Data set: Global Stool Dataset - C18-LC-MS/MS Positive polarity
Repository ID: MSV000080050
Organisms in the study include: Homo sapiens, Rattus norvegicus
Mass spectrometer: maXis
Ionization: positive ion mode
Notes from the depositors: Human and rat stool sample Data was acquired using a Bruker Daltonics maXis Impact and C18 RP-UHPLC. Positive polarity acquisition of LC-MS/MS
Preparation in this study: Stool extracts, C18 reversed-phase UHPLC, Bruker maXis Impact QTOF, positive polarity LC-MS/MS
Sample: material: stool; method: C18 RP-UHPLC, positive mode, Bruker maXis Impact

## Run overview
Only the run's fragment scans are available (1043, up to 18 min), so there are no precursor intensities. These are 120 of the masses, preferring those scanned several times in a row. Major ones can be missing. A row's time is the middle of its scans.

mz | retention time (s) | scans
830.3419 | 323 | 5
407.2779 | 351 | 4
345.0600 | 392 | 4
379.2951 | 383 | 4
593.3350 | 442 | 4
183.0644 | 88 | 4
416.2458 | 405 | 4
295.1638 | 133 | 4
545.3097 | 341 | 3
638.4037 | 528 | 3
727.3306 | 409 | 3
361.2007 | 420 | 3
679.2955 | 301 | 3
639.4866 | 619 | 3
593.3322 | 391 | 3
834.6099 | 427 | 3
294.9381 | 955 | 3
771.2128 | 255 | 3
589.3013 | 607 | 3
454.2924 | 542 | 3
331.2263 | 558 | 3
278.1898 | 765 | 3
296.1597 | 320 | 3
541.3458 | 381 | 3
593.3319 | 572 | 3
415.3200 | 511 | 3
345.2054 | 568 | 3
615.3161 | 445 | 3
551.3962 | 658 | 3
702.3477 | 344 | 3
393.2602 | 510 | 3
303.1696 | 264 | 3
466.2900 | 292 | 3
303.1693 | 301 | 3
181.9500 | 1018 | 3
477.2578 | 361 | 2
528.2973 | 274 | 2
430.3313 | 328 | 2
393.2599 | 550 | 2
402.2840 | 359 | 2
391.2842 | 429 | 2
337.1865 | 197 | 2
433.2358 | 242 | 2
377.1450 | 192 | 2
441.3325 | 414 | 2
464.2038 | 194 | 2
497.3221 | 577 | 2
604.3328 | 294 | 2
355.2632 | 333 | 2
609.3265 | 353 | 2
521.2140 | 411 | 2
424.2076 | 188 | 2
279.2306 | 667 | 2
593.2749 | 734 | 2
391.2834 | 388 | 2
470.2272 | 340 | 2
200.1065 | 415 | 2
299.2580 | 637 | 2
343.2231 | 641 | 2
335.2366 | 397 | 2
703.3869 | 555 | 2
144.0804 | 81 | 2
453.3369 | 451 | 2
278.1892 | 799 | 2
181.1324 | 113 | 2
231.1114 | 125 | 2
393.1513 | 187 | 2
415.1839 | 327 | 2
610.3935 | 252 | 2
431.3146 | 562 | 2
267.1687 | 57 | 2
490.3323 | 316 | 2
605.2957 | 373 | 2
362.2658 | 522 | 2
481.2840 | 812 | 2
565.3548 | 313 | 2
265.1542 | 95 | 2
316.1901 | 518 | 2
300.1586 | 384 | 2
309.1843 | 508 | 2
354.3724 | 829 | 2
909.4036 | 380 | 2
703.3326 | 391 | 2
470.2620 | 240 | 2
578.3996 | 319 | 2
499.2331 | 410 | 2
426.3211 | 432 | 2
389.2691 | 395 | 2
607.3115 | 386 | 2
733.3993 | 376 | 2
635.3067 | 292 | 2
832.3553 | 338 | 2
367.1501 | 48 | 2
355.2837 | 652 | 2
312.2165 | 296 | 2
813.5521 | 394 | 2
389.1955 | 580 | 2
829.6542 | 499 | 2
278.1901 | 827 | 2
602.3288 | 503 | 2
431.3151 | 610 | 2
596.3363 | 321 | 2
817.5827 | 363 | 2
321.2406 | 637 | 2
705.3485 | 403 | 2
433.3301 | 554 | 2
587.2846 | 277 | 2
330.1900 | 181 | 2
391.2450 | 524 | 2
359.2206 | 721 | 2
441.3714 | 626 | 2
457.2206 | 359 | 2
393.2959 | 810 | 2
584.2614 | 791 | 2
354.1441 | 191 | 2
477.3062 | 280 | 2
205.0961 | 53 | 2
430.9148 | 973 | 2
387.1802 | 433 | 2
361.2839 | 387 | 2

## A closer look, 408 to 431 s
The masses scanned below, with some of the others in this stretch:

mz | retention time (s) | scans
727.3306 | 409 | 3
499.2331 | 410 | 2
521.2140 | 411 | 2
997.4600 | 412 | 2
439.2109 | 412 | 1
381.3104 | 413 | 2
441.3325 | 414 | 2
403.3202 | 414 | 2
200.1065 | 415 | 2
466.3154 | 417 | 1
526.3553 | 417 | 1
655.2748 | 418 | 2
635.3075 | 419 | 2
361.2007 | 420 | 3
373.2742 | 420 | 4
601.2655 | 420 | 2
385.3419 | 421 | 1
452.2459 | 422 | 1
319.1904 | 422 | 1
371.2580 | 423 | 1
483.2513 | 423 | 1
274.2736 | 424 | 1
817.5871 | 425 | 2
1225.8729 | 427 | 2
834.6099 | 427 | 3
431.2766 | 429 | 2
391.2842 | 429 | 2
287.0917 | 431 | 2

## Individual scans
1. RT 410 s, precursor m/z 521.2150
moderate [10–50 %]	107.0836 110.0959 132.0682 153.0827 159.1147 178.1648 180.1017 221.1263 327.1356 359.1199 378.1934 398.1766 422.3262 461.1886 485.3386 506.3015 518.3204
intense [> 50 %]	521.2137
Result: Ion formula probably C28H34NaO8+. This ion alone may not settle the call.

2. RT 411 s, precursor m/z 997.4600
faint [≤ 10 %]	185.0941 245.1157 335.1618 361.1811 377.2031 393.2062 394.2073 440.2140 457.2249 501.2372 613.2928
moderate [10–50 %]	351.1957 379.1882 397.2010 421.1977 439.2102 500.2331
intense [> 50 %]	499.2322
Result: Ion formula probably C56H69O16+. This ion alone may not settle the call. Confidence 0.60.
Annotated peaks:
185.0941 = C13H13O+
245.1157 = C15H17O3+
335.1618 = C22H23O3+
351.1957 = C23H27O3+
379.1882 = C24H27O4+
393.2062 = C25H29O4+
397.2010 = C24H29O5+
421.1977 = C26H29O5+
439.2102 = C26H31O6+
457.2249 = C19H37O12+
499.2322 = C28H35O8+
613.2928 = C41H41O5+

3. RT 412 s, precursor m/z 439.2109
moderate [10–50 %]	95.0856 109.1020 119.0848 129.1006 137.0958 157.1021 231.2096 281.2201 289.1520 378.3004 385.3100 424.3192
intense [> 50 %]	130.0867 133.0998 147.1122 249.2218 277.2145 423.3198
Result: Low-mass fragments fit 130.0867 C6H12NO2+, 119.0848 C9H11+, 95.0856 C7H11+.

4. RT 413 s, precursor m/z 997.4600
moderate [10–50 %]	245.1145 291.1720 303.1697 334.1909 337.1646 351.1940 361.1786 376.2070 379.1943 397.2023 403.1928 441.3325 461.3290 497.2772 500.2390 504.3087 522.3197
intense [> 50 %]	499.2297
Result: Ion formula probably C56H69O16+. This ion alone may not settle the call. Confidence 0.55.
Annotated peaks:
245.1145 = C15H17O3+
291.1720 = C21H23O+
334.1909 = C23H26O2+•
337.1646 = C18H25O6+
351.1940 = C23H27O3+
361.1786 = C24H25O3+
379.1943 = C17H31O9+
397.2023 = C17H33O10+
403.1928 = C19H31O9+
441.3325 = C29H45O3+
499.2297 = C28H35O8+
500.2390 = C28H36O8+•
504.3087 = C29H44O7+•

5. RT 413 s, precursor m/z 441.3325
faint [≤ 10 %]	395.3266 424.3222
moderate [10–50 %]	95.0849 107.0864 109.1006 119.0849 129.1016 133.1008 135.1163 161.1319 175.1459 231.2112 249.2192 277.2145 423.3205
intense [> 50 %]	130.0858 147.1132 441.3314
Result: Likely formula C24H44N2O5 ([M+H]+, ion C24H45N2O5+). Confidence 0.90.
Annotated peaks:
95.0849 = C7H11+
109.1006 = C8H13+
119.0849 = C9H11+
129.1016 = C6H13N2O+
130.0858 = C6H12NO2+
133.1008 = C10H13+
135.1163 = C10H15+
147.1132 = C6H15N2O2+
161.1319 = C12H17+
231.2112 = C17H27+
249.2192 = C17H29O+ (C7H16N2O4 lost)
277.2145 = C18H29O2+ (C6H16N2O3 lost)
395.3266 = C23H43N2O3+ (CH2O2 lost)
423.3205 = C24H43N2O4+ (H2O lost)
441.3314 = C24H45N2O5+ (precursor)

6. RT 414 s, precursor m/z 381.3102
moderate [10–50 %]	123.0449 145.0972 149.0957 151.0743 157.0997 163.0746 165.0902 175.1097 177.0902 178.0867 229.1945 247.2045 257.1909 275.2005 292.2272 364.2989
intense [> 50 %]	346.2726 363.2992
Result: Ion formula probably C22H41N2O3+. Confidence 0.55.
Annotated peaks:
145.0972 = C6H13N2O2+
149.0957 = C10H13O+
151.0743 = C9H11O2+
157.0997 = C12H13+
163.0746 = C10H11O2+
165.0902 = C10H13O2+
175.1097 = C12H15O+
177.0902 = C11H13O2+
178.0867 = C10H12NO2+
247.2045 = C17H27O+ (C5H14N2O2 lost)
292.2272 = C18H30NO2+ (C4H11NO lost)
346.2726 = C22H36NO2+ (H2O + NH3 lost)
363.2992 = C22H39N2O2+ (H2O lost)

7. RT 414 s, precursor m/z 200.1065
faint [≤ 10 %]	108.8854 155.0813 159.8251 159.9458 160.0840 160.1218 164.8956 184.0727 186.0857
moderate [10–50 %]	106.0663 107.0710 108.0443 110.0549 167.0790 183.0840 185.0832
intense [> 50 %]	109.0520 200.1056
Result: Likely formula C13H13NO ([M+H]+, ion C13H14NO+). Confidence 0.98. Likely class: Benzene and substituted derivatives.
Annotated peaks:
108.0443 = C6H6NO+ (C7H8 lost)
109.0520 = C6H7NO+•
185.0832 = C12H11NO+•
200.1056 = C13H14NO+ (precursor)
Chance of each structure for C13H13NO [M+H]+:
p-(p-Toluidino)phenol, Cc1ccc(Nc2ccc(O)cc2)cc1 23%
something else 77%

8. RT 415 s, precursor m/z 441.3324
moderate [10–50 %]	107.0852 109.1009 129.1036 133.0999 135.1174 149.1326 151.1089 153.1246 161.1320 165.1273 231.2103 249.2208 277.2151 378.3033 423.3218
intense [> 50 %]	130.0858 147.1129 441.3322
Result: Likely formula C24H44N2O5 ([M+H]+, ion C24H45N2O5+). Confidence 0.90.
Annotated peaks:
107.0852 = C8H11+
109.1009 = C8H13+
130.0858 = C6H12NO2+
133.0999 = C10H13+
135.1174 = C10H15+
147.1129 = C6H15N2O2+
149.1326 = C11H17+
161.1320 = C12H17+
165.1273 = C11H17O+
231.2103 = C17H27+
249.2208 = C17H29O+ (C7H16N2O4 lost)
277.2151 = C18H29O2+ (C6H16N2O3 lost)
423.3218 = C24H43N2O4+ (H2O lost)
441.3322 = C24H45N2O5+ (precursor)

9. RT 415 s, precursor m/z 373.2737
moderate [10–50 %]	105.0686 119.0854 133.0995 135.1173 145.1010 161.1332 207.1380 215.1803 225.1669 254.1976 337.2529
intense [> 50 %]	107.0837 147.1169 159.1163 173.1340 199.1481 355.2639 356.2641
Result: Likely formula C24H40O5 ([M+H-2H2O]+, ion C24H37O3+).

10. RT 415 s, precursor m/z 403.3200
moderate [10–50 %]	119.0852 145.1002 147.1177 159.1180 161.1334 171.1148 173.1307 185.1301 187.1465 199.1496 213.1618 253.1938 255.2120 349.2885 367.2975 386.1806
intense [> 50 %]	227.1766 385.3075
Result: The ion is C26H43O3+. This scan alone may not settle the call.

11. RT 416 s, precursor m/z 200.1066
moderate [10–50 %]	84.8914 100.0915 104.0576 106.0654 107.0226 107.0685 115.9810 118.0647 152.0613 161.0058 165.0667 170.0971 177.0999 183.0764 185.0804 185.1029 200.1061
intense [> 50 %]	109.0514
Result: Likely formula C13H13NO ([M+H]+, ion C13H14NO+).

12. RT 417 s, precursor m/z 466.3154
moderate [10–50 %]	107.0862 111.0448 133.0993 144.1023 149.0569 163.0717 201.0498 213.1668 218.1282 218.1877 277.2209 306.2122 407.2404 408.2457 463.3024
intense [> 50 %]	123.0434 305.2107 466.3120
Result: Ion formula probably C26H44NO6+. Confidence 0.79.
Annotated peaks:
107.0862 = C8H11+
123.0434 = C7H7O2+
144.1023 = C7H14NO2+
218.1282 = C14H18O2+•
305.2107 = C19H29O3+ (C7H15NO3 lost)
407.2404 = C23H35O6+ (C3H9N lost)
466.3120 = C26H44NO6+ (precursor)

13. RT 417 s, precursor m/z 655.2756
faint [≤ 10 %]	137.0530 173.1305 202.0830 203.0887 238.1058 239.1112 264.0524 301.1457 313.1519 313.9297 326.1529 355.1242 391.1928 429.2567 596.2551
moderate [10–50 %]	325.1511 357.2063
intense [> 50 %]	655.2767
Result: Ion formula probably C36H39N4O8+. Confidence 0.51.
Annotated peaks:
173.1305 = C13H17+
238.1058 = C12H16NO4+
264.0524 = C15H8N2O3+•
313.1519 = C18H21N2O3+
355.1242 = C14H19N4O7+
429.2567 = C33H33+
655.2767 = C36H39N4O8+ (precursor)

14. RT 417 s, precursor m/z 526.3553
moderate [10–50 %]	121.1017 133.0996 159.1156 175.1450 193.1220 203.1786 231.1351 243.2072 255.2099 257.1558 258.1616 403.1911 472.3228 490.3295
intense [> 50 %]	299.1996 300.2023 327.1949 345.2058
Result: Likely formula C29H51NO5S ([M+H]+, ion C29H52NO5S+). Confidence 0.89. Likely class: Steroids and steroid derivatives. This scan alone may not settle the call.
Annotated peaks:
121.1017 = C9H13+
133.0996 = C10H13+
159.1156 = C12H15+
193.1220 = C12H17O2+
203.1786 = C15H23+
255.2099 = C19H27+
257.1558 = C14H25O2S+
258.1616 = C17H22O2+•
345.2058 = C18H33O4S+ (C11H19NO lost)
472.3228 = C29H46NO2S+ (3 H2O lost)
490.3295 = C29H48NO3S+ (2 H2O lost)

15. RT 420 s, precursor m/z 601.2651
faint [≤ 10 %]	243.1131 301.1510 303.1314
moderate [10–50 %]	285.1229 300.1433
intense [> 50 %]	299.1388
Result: The ion is C33H37N4O7+. Confidence 0.95. Likely class: Tetrapyrroles and derivatives.
Annotated peaks:
243.1131 = C14H15N2O2+
285.1229 = C16H17N2O3+
299.1388 = C17H19N2O3+
303.1314 = C16H19N2O4+

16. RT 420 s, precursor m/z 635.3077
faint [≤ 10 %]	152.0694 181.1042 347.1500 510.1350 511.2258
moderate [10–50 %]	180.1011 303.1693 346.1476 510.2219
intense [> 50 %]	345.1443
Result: Likely formula C34H42N4O8 ([M+H]+, ion C34H43N4O8+). Confidence 0.82. Likely class: Tetrapyrroles and derivatives.
Annotated peaks:
152.0694 = C8H10NO2+
180.1011 = C10H14NO2+
303.1693 = C17H23N2O3+
345.1443 = C18H21N2O5+

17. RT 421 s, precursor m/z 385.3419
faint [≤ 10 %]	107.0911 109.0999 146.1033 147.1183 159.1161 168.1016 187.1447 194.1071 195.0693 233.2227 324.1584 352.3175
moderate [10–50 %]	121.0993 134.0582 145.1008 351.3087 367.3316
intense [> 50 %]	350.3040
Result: Ion formula probably C22H45N2O3+. Confidence 0.79.
Annotated peaks:
109.0999 = C8H13+
145.1008 = C11H13+
159.1161 = C12H15+
168.1016 = C9H14NO2+
233.2227 = C12H29N2O2+ (C10H16O lost)
350.3040 = C22H40NO2+ (H2O + NH3 lost)
367.3316 = C22H43N2O2+ (H2O lost)

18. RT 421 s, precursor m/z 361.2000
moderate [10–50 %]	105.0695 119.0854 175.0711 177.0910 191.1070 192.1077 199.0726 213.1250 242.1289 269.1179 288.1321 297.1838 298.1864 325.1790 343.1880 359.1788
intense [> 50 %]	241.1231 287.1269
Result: Likely formula C21H28O5 ([M+H]+, ion C21H29O5+). Confidence 0.94.
Annotated peaks:
105.0695 = C8H9+
119.0854 = C9H11+
177.0910 = C11H13O2+ (C10H16O3 lost)
191.1070 = C12H15O2+ (C9H14O3 lost)
213.1250 = C15H17O+ (C6H12O4 lost)
242.1289 = C16H18O2+•
287.1269 = C17H19O4+ (C4H10O lost)
297.1838 = C20H25O2+ (CH2O2 + H2O lost)
325.1790 = C21H25O3+ (2 H2O lost)
343.1880 = C21H27O4+ (H2O lost)
Chance of each structure for C21H28O5 [M+H]+:
CCCC(O)Cc1cc(O)c2c(c1)OC(C)(C)C1CCC(C(=O)O)=CC21 9%
CCCCC(O)c1cc(O)c2c(c1)OC(C)(C)C1CCC(C(=O)O)=CC21 6%
C=C(C)C1CCC(C(=O)O)=CC1c1c(O)cc(CCC(O)CC)cc1O 4%
CCC(O)CCc1cc(O)c2c(c1)OC(C)(C)C1CCC(C(=O)O)=CC21 (in silico) 4%
something else 77%

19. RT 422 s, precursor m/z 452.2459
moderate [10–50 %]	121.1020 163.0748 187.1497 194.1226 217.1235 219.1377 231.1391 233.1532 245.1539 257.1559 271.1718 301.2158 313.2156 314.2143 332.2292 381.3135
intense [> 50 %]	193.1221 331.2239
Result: Ion formula probably C24H38NO5S+. Confidence 0.53.
Annotated peaks:
163.0748 = C10H11O2+
187.1497 = C11H23S+
193.1221 = C12H17O2+
217.1235 = C11H21O2S+
219.1377 = C14H19O2+
231.1391 = C12H23O2S+
233.1532 = C15H21O2+
245.1539 = C16H21O2+
257.1559 = C14H25O2S+ (C10H13NO3 lost)
271.1718 = C15H27O2S+ (C9H11NO3 lost)
301.2158 = C20H29O2+ (C4H9NO3S lost)
313.2156 = C21H29O2+ (C3H9NO3S lost)
314.2143 = C17H32NO2S+ (C7H6O3 lost)
331.2239 = C21H31O3+ (C3H7NO2S lost)

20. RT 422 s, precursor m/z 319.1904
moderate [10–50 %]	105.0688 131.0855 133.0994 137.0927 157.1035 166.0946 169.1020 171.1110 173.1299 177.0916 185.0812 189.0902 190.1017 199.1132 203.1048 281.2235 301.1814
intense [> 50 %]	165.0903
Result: Ion formula probably C19H27O4+. This scan alone may not settle the call.

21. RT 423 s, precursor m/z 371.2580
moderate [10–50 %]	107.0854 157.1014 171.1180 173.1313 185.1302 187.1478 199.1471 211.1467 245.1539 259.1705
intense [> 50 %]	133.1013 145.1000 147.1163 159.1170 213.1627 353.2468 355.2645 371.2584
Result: Likely formula C24H38O5 ([M+H-2H2O]+, ion C24H35O3+). Confidence 0.88. Likely class: Steroids and steroid derivatives.
Annotated peaks:
107.0854 = C8H11+
133.1013 = C10H13+
145.1000 = C11H13+
147.1163 = C11H15+
157.1014 = C12H13+
159.1170 = C12H15+
173.1313 = C13H17+ (C11H18O3 lost)
187.1478 = C14H19+ (C10H16O3 lost)
199.1471 = C15H19+ (C9H16O3 lost)
211.1467 = C16H19+ (C8H16O3 lost)
213.1627 = C16H21+ (C8H14O3 lost)
245.1539 = C16H21O2+ (C8H14O lost)
353.2468 = C24H33O2+ (H2O lost)
371.2584 = C24H35O3+ (precursor)

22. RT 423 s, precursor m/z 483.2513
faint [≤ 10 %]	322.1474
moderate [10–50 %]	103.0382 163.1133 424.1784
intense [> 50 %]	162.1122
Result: Precursor loses C3H9N to 424.1784. Low-mass fragments fit 162.1122 C7H16NO3+, 103.0382 C4H7O3+.

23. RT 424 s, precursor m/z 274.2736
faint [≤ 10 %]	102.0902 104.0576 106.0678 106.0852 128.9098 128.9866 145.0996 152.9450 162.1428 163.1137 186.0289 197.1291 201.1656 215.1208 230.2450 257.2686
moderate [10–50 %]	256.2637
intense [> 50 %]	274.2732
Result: The ion is C16H36NO2+. Confidence 0.96.
Annotated peaks:
102.0902 = C5H12NO+ (C11H24O lost)
106.0852 = C4H12NO2+ (C12H24 lost)
256.2637 = C16H34NO+ (H2O lost)
274.2732 = C16H36NO2+ (precursor)
Chance of each structure for C16H32O2 [M+NH4]+:
Palmitic acid, CCCCCCCCCCCCCCCC(=O)O 26%
something else 74%

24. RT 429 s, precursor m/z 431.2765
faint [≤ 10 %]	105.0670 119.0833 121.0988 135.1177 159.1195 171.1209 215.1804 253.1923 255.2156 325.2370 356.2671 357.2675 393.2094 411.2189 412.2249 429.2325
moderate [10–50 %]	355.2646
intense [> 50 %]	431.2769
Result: The ion is C24H40NaO5+.

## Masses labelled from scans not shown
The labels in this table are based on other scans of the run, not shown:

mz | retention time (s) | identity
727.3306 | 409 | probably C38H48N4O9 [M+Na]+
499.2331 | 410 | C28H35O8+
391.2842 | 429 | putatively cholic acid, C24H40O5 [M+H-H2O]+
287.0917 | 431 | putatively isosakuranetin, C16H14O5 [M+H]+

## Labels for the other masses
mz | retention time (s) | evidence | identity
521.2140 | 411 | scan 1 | tentatively C28H34NaO8+
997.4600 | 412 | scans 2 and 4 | tentatively C56H69O16+
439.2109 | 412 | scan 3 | unlabelled
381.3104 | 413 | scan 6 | tentatively C22H41N2O3+
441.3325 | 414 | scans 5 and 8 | probably C24H44N2O5 [M+H]+
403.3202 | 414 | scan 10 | probably C26H43O3+
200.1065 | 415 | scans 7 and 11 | probably C13H13NO [M+H]+
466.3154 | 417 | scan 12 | tentatively C26H44NO6+
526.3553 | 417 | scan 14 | probably C29H51NO5S [M+H]+
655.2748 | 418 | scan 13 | tentatively C36H39N4O8+
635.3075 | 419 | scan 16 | probably C34H42N4O8 [M+H]+
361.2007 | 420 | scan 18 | probably C21H28O5 [M+H]+
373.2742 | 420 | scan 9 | probably C24H40O5 [M+H-2H2O]+
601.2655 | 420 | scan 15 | C33H37N4O7+
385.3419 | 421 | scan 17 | tentatively C22H45N2O3+
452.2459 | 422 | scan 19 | tentatively C24H38NO5S+
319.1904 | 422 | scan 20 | tentatively C19H27O4+
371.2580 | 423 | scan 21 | probably C24H38O5 [M+H-2H2O]+
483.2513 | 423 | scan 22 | unlabelled
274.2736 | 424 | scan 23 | C16H36NO2+
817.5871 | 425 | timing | probably [2M+H]+ of the molecule that gives 391.2842 (putatively cholic acid)
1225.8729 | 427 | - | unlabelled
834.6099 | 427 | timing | probably [2M+NH4]+ of the molecule that gives 391.2842 (putatively cholic acid)
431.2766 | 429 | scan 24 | probably C24H40NaO5+

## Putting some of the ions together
- At 429 s, 3 masses probably come from one molecule, putatively cholic acid (C24H40O5): 391.2842 [M+H-H2O]+, 817.5871 [2M+H]+ and 834.6099 [2M+NH4]+.